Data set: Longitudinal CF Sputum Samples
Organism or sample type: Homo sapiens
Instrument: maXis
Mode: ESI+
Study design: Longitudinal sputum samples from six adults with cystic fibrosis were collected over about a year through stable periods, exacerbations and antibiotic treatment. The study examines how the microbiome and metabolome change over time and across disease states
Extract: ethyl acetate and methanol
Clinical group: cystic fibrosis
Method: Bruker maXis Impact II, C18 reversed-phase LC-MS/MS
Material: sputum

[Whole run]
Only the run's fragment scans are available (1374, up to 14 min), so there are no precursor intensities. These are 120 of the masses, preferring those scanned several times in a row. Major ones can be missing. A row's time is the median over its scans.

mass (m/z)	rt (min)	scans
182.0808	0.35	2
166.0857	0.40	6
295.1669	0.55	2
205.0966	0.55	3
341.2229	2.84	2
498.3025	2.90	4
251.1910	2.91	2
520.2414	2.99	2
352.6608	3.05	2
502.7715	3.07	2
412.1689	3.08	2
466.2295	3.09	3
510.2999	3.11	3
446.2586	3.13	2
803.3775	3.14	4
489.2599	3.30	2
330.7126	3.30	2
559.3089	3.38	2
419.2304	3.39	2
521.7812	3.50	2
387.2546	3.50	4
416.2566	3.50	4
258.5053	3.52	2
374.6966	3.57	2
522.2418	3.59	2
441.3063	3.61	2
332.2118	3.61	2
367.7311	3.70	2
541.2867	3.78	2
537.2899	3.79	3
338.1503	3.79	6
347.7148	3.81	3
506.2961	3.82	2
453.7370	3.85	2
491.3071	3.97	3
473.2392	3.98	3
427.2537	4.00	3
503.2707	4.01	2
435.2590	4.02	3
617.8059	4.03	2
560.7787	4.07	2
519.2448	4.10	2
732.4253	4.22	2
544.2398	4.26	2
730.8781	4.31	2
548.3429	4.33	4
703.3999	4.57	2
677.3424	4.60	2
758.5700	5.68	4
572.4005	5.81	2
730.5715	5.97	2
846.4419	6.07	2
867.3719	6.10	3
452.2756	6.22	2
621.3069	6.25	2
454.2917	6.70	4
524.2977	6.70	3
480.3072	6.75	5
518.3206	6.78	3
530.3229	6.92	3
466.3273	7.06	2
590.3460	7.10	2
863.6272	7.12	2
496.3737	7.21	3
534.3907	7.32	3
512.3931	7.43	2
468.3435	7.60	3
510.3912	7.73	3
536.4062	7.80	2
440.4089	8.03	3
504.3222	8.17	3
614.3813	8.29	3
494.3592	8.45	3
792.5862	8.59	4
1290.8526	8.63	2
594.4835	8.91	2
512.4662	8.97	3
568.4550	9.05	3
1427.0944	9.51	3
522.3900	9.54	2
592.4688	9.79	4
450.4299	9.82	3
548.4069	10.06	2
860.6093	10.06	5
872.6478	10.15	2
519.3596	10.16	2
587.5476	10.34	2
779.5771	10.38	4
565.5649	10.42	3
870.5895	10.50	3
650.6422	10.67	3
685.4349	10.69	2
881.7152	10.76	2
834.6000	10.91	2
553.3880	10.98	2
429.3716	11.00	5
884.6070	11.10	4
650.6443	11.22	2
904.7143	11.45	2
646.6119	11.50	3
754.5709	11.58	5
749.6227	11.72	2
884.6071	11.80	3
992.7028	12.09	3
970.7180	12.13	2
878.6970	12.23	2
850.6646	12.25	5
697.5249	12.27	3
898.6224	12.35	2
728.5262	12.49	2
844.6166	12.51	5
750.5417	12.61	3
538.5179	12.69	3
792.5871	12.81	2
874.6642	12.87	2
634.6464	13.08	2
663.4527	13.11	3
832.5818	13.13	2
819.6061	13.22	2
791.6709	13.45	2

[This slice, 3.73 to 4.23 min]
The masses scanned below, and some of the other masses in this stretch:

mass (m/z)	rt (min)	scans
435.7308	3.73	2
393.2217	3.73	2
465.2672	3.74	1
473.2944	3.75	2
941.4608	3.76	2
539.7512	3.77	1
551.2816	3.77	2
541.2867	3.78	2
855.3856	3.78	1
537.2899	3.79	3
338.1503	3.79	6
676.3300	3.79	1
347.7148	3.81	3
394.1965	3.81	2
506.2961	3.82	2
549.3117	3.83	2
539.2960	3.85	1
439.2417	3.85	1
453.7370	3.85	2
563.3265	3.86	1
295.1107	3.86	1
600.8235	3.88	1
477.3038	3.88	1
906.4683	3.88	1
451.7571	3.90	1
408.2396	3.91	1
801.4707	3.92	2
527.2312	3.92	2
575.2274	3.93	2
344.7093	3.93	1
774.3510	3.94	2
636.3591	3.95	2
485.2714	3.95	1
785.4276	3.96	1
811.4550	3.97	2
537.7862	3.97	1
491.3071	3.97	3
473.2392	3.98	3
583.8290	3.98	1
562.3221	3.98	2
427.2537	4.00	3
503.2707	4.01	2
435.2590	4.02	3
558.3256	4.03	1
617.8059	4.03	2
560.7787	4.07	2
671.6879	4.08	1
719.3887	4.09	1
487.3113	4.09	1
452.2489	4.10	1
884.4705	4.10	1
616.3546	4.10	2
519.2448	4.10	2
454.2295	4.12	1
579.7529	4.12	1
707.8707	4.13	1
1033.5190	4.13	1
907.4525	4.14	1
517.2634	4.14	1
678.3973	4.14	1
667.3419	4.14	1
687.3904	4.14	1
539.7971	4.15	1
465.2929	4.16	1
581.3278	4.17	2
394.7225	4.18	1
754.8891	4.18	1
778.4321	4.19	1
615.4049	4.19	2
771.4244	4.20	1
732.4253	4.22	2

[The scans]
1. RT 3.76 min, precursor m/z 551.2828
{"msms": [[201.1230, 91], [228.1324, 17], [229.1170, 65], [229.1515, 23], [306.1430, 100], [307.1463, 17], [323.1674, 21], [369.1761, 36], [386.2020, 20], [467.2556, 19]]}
Ion C25H39N6O8+, likely [M+H]+ of C25H38N6O8; structure open.
Assigned peaks: 386.2020 C16H28N5O6+ | 369.1761 C16H25N4O6+ | 323.1674 C10H23N6O6+ | 229.1170 C10H17N2O4+ | 228.1324 C8H16N6O2+• | 201.1230 C9H17N2O3+

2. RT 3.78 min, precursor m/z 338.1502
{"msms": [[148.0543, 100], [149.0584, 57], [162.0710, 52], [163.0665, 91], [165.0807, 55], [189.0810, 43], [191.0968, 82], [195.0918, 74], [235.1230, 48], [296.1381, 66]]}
The ion is C16H21FN3O4+.
Assigned peaks: 235.1230 C13H16FN2O+ | 191.0968 C11H12FN2+ | 189.0810 C11H10FN2+ | 163.0665 C9H8FN2+ | 162.0710 C10H9FN+ | 149.0584 C9H9O2+ | 148.0543 C9H7FN+

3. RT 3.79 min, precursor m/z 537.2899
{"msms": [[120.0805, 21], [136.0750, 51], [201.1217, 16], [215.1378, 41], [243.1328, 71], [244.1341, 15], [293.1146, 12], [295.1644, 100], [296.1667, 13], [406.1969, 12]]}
Ion C26H41N4O8+, likely [M+H]+ of C26H40N4O8; structure open.
Assigned peaks: 406.1969 C20H28N3O6+ | 295.1644 C15H23N2O4+ | 293.1146 C17H15N3O2+• | 243.1328 C11H19N2O4+ | 215.1378 C10H19N2O3+ | 136.0750 C8H10NO+ | 120.0805 C8H10N+

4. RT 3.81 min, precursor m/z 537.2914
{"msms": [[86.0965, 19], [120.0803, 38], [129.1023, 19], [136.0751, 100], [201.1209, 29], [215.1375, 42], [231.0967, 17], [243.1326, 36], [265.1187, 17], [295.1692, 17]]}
Ion C26H41N4O8+, likely [M+H]+ of C26H40N4O8; structure open.
Assigned peaks: 295.1692 C20H23O2+ | 243.1326 C11H19N2O4+ | 231.0967 C9H15N2O5+ | 215.1375 C10H19N2O3+ | 136.0751 C8H10NO+ | 129.1023 C6H13N2O+ | 120.0803 C8H10N+ | 86.0965 C5H12N+

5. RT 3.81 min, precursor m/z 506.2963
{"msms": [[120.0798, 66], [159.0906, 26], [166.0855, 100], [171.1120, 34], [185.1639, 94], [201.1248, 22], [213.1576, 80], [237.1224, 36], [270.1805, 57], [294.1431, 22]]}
Ion C25H40N5O6+, likely [M+H]+ of C25H39N5O6; structure open.
Assigned peaks: 294.1431 C14H20N3O4+ | 270.1805 C13H24N3O3+ | 237.1224 C12H17N2O3+ | 201.1248 C12H15N3+• | 185.1639 C10H21N2O+ | 171.1120 C8H15N2O2+ | 166.0855 C9H12NO2+ | 159.0906 C10H11N2+ | 120.0798 C8H10N+

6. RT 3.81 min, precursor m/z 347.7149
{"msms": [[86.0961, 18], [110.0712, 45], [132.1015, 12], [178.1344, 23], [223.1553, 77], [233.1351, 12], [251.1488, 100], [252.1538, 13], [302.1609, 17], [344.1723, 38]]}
Low-mass fragments fit 132.1015 C6H14NO2+, 110.0712 C5H8N3+, 86.0961 C5H12N+. Commonly read as 110.0712 (histidine immonium), 86.0961 (leucine or isoleucine immonium), though other structures fit. Formula: undetermined. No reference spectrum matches.

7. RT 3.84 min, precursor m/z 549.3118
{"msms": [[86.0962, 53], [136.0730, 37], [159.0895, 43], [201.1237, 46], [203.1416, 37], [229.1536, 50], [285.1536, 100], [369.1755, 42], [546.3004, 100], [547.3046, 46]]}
Low-mass fragments fit 86.0962 C5H12N+. Commonly read as 86.0962 (leucine or isoleucine immonium), though other structures fit. Formula: undetermined. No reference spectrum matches.

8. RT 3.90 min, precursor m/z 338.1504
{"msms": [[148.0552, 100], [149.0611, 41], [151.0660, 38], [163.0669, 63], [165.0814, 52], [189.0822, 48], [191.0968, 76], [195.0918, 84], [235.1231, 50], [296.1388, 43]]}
The ion is C16H21FN3O4+.
Assigned peaks: 296.1388 C14H19FN3O3+ | 235.1231 C13H16FN2O+ | 191.0968 C11H12FN2+ | 189.0822 C11H10FN2+ | 165.0814 C9H10FN2+ | 163.0669 C9H8FN2+ | 151.0660 C8H8FN2+ | 148.0552 C9H7FN+

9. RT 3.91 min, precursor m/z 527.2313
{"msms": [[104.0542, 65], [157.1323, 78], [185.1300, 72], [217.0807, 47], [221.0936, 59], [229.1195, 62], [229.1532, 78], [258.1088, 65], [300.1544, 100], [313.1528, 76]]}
Formula: undetermined. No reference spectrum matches.

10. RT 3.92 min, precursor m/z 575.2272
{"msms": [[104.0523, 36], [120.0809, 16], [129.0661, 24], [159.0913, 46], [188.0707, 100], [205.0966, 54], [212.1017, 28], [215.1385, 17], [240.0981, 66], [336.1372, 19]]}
Ion C26H35N6O7S+, likely [M+H]+ of C26H34N6O7S; structure open.
Assigned peaks: 215.1385 C10H19N2O3+ | 212.1017 C9H14N3O3+ | 205.0966 C11H13N2O2+ | 188.0707 C11H10NO2+ | 159.0913 C10H11N2+ | 129.0661 C5H9N2O2+ | 120.0809 C8H10N+ | 104.0523 C4H10NS+
Ranked candidates for C26H34N6O7S [M+H]+: 0.22 CSCCC(NC(=O)C(CCC(N)=O)NC(=O)C1CCC(=O)N1)C(=O)NC(Cc1c[nH]c2ccccc12)C(=O)O (in silico) | 0.78 other

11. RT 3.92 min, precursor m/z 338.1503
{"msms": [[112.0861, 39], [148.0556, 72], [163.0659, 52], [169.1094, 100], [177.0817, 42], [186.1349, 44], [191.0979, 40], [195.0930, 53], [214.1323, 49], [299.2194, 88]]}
Ion C16H21FN3O4+, likely [M+H]+ of C16H20FN3O4; structure open.
Assigned peaks: 214.1323 C13H16N3+ | 195.0930 C10H12FN2O+ | 191.0979 C11H12FN2+ | 177.0817 C10H10FN2+ | 163.0659 C9H8FN2+ | 148.0556 C9H7FN+ | 112.0861 C5H10N3+

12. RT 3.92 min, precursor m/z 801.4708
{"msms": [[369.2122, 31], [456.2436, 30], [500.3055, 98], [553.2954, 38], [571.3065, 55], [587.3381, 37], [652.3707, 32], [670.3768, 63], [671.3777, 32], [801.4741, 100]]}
Best ion formula, uncertain: C36H65N8O12+.
Assigned peaks: 801.4741 C36H65N8O12+ precursor | 652.3707 C35H50N5O7+ | 587.3381 C26H47N6O9+ | 571.3065 C25H43N6O9+

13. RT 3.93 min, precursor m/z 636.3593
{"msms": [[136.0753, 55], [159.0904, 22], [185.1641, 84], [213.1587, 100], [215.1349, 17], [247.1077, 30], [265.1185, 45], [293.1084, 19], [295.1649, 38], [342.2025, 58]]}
Ion C31H50N5O9+, likely [M+H]+ of C31H49N5O9; structure open.
Assigned peaks: 295.1649 C15H23N2O4+ | 293.1084 C9H17N4O7+ | 265.1185 C13H17N2O4+ | 247.1077 C13H15N2O3+ | 213.1587 C11H21N2O2+ | 185.1641 C10H21N2O+ | 159.0904 C10H11N2+ | 136.0753 C8H10NO+

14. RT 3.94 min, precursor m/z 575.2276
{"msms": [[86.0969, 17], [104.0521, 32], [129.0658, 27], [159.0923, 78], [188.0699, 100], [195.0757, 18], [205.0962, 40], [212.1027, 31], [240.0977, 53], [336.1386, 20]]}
Ion C26H35N6O7S+, likely [M+H]+ of C26H34N6O7S; structure open.
Assigned peaks: 240.0977 C10H14N3O4+ | 212.1027 C9H14N3O3+ | 205.0962 C11H13N2O2+ | 195.0757 C9H11N2O3+ | 188.0699 C11H10NO2+ | 129.0658 C5H9N2O2+ | 104.0521 C4H10NS+ | 86.0969 C5H12N+
Ranked candidates for C26H34N6O7S [M+H]+: 0.22 CSCCC(NC(=O)C(CCC(N)=O)NC(=O)C1CCC(=O)N1)C(=O)NC(Cc1c[nH]c2ccccc12)C(=O)O (in silico) | 0.78 other

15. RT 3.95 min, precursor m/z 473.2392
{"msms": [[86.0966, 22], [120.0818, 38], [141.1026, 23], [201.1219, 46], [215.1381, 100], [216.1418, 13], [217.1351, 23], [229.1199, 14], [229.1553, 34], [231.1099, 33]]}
Ion C24H33N4O6+, likely [M+H]+ of C24H32N4O6; structure open.
Assigned peaks: 229.1199 C13H15N3O+• | 215.1381 C10H19N2O3+ | 201.1219 C9H17N2O3+ | 141.1026 C7H13N2O+ | 86.0966 C5H12N+
Ranked candidates: 0.17 CC(C)C(NC(=O)C1CCCN1C(=O)C(Cc1ccccc1)NC(=O)C1CCC(=O)N1)C(=O)O as [M+H]+ (in silico) | 0.03 CC(C)C(NC(=O)C1CCCN1C(=O)C(Cc1ccccc1)NC(=O)C(N)CCC(=O)O)C(=O)O as [M+H-H2O]+ (in silico) | 0.80 other

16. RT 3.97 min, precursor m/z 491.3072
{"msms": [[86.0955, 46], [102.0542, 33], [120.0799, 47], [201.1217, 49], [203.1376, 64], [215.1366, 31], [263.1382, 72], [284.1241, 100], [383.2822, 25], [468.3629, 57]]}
Low-mass fragments fit 120.0799 C8H10N+, 102.0542 C4H8NO2+. Commonly read as 120.0799 (phenylalanine immonium), though other structures fit. Formula: undetermined. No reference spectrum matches.

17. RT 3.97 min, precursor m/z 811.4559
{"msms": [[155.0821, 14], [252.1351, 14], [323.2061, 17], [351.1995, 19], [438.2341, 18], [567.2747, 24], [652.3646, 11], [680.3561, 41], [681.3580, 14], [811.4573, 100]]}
Best ion formula, uncertain: C37H63N8O12+.
Assigned peaks: 811.4573 C37H63N8O12+ precursor | 652.3646 C30H50N7O9+ | 567.2747 C25H39N6O9+ | 438.2341 C20H32N5O6+ | 351.1995 C16H31O8+ | 252.1351 C14H20O4+•

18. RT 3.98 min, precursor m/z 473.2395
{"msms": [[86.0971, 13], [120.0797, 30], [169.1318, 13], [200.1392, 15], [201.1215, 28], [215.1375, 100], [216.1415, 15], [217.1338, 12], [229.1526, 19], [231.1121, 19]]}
Best ion formula, uncertain: C24H33N4O6+. This scan alone may not settle the call.
Assigned peaks: 231.1121 C13H15N2O2+ | 217.1338 C13H17N2O+ | 215.1375 C10H19N2O3+ | 200.1392 C9H18N3O2+ | 120.0797 C8H10N+ | 86.0971 C5H12N+

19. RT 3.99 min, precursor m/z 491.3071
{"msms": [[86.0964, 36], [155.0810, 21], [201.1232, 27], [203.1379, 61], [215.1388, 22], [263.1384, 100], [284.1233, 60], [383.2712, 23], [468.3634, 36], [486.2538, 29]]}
Low-mass fragments fit 155.0810 C7H11N2O2+, 86.0964 C5H12N+. Commonly read as 86.0964 (leucine or isoleucine immonium), though other structures fit. Formula: undetermined. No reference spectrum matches.

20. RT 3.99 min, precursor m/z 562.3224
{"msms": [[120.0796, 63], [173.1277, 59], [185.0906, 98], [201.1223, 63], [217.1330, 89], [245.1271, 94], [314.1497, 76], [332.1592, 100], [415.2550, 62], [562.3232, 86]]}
Ion C28H44N5O7+, likely [M+H]+ of C28H43N5O7; structure open.
Assigned peaks: 562.3232 C28H44N5O7+ precursor | 332.1592 C17H22N3O4+ | 314.1497 C17H20N3O3+ | 245.1271 C14H17N2O2+ | 217.1330 C13H17N2O+ | 201.1223 C9H17N2O3+ | 173.1277 C8H17N2O2+ | 120.0796 C8H10N+
Ranked candidates for C28H43N5O7 [M+H]+: 0.07 CCC(C)C(NC(=O)C(CO)NC(=O)C1CCCN1C(=O)C(N)Cc1ccccc1)C(=O)NC(C(=O)O)C(C)C (in silico) | 0.05 CC(C)CC(NC(=O)C(CO)NC(=O)C1CCCN1C(=O)C(N)Cc1ccccc1)C(=O)NC(C(=O)O)C(C)C (in silico) | 0.88 other

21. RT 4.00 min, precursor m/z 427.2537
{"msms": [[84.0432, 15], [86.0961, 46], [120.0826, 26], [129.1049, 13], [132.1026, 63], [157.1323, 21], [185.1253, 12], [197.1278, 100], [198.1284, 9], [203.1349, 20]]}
Best ion formula, uncertain: C20H35N4O6+. This scan alone may not settle the call.
Assigned peaks: 197.1278 C10H17N2O2+ | 157.1323 C8H17N2O+ | 86.0961 C5H12N+

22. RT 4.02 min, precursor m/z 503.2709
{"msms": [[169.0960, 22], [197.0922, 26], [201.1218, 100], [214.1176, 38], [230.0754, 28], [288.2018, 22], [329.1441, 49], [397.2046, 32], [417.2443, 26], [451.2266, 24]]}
Formula: undetermined. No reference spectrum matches.

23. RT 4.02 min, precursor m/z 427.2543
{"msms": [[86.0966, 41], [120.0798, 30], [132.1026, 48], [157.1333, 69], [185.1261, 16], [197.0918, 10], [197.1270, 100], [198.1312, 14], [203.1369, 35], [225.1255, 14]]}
Best ion formula, uncertain: C20H35N4O6+. This scan alone may not settle the call.
Assigned peaks: 225.1255 C14H15N3+• | 197.1270 C10H17N2O2+ | 197.0918 C9H13N2O3+ | 157.1333 C8H17N2O+ | 120.0798 C8H10N+ | 86.0966 C5H12N+

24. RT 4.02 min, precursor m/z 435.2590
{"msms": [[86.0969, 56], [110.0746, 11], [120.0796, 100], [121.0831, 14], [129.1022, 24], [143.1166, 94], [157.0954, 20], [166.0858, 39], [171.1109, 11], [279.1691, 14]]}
Best ion formula, uncertain: C22H35N4O5+. This scan alone may not settle the call.
Assigned peaks: 279.1691 C15H23N2O3+ | 166.0858 C9H12NO2+ | 143.1166 C7H15N2O+ | 129.1022 C6H13N2O+ | 120.0796 C8H10N+ | 86.0969 C5H12N+

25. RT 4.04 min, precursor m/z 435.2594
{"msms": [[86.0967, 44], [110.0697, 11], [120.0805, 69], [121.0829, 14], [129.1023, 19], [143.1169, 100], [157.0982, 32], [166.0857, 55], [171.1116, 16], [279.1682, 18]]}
Ion C22H35N4O5+, likely [M+H]+ of C22H34N4O5; structure open.
Assigned peaks: 171.1116 C8H15N2O2+ | 166.0857 C9H12NO2+ | 143.1169 C7H15N2O+ | 129.1023 C6H13N2O+ | 120.0805 C8H10N+ | 86.0967 C5H12N+

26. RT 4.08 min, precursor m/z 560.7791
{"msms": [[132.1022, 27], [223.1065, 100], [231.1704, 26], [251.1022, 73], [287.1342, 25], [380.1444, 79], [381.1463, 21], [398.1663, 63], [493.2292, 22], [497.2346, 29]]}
Formula: undetermined. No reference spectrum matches.

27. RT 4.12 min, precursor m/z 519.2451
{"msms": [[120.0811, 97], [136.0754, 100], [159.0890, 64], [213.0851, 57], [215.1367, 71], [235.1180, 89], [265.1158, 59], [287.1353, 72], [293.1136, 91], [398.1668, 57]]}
Best ion formula, uncertain: C25H35N4O8+. This scan alone may not settle the call.
Assigned peaks: 398.1668 C18H26N2O8+• | 235.1180 C11H15N4O2+ | 136.0754 C8H10NO+ | 120.0811 C8H10N+
Ranked candidates for C25H36N4O9 [M+H-H2O]+: 0.10 CCC(C)C(NC(=O)C(CCC(=O)O)NC(=O)C(CCC(=O)O)NC(=O)C(N)Cc1ccccc1)C(=O)O | 0.90 other

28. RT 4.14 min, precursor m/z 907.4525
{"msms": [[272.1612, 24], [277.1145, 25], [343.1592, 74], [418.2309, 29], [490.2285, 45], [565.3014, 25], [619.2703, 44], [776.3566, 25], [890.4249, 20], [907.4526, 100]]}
Losses from the precursor: NH3 to 890.4249. Formula: undetermined. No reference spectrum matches.

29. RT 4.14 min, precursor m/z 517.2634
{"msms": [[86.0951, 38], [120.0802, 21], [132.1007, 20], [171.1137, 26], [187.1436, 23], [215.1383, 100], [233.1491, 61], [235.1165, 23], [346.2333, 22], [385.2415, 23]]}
Low-mass fragments fit 120.0802 C8H10N+. Commonly read as 120.0802 (phenylalanine immonium), though other structures fit. Formula: undetermined. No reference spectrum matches.

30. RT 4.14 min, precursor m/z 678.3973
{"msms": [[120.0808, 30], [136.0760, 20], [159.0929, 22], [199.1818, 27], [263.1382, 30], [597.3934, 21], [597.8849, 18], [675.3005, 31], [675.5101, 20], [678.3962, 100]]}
Low-mass fragments fit 120.0808 C8H10N+. Commonly read as 120.0808 (phenylalanine immonium), though other structures fit. Formula: undetermined. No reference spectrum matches.

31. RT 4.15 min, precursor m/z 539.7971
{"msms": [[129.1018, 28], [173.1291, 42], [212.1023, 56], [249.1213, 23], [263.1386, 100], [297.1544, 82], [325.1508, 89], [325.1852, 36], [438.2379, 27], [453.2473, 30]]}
Low-mass fragments fit 129.1018 C6H13N2O+. Formula: undetermined. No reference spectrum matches.

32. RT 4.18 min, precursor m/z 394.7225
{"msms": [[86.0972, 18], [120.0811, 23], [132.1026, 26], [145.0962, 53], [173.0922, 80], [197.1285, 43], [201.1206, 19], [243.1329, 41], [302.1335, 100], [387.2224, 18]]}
Low-mass fragments fit 145.0962 C6H13N2O2+. Formula: undetermined. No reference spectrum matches.

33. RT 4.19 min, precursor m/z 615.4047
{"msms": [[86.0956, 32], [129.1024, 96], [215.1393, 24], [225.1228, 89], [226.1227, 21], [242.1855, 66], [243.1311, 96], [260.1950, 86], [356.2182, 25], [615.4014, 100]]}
Low-mass fragments fit 129.1024 C6H13N2O+, 86.0956 C5H12N+. Commonly read as 86.0956 (leucine or isoleucine immonium), though other structures fit. Formula: undetermined. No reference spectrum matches.

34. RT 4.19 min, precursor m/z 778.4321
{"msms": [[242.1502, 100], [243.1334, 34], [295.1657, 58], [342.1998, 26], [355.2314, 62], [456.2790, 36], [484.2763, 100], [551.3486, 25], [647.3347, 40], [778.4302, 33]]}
Ion C37H60N7O11+, likely [M+H]+ of C37H59N7O11; structure open.
Assigned peaks: 778.4302 C37H60N7O11+ precursor | 551.3486 C34H43N6O+ | 355.2314 C16H35O8+ | 295.1657 C16H19N6+ | 243.1334 C11H19N2O4+

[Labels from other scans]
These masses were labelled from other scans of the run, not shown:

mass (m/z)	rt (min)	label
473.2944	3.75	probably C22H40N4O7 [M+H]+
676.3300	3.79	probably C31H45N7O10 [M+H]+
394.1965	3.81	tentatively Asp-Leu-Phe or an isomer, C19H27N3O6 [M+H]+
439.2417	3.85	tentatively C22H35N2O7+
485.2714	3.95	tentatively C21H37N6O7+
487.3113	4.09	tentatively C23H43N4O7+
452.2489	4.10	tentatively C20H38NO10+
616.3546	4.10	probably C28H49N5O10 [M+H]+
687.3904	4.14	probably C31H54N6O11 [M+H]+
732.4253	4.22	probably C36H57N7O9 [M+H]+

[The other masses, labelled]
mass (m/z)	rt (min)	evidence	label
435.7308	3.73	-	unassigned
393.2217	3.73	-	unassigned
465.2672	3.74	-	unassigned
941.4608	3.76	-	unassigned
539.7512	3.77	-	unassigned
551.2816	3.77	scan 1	probably C25H38N6O8 [M+H]+
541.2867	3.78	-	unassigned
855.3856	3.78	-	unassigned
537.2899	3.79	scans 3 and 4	probably C26H40N4O8 [M+H]+
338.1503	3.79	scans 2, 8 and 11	probably C16H20FN3O4 [M+H]+
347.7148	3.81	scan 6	unassigned
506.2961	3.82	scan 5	probably C25H39N5O6 [M+H]+
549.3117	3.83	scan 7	unassigned
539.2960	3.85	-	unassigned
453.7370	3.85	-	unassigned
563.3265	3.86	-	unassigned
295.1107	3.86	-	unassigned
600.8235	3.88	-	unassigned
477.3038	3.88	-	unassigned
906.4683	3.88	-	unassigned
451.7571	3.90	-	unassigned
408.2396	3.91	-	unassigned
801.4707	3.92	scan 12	tentatively C36H65N8O12+
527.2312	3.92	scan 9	unassigned
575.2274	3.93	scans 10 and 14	probably C26H34N6O7S [M+H]+
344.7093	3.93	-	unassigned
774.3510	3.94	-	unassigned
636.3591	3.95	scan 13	probably C31H49N5O9 [M+H]+
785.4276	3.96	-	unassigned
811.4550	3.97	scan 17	tentatively C37H63N8O12+
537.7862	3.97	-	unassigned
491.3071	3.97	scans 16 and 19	unassigned
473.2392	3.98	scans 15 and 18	probably C24H32N4O6 [M+H]+
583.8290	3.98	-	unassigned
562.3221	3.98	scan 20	probably C28H43N5O7 [M+H]+
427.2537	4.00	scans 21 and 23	tentatively C20H35N4O6+
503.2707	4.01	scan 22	unassigned
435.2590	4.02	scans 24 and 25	probably C22H34N4O5 [M+H]+
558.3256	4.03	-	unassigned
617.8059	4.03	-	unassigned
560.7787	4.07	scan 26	unassigned
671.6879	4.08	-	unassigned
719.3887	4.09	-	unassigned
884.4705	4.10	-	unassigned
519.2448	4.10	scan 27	tentatively C25H35N4O8+
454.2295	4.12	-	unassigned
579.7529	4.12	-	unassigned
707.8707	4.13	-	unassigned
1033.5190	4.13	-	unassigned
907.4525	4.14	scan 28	unassigned
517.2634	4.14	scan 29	unassigned
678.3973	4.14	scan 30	unassigned
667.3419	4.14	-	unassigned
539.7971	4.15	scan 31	unassigned
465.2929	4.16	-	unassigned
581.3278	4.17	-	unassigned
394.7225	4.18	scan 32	unassigned
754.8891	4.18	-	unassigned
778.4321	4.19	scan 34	probably C37H59N7O11 [M+H]+
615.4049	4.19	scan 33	unassigned
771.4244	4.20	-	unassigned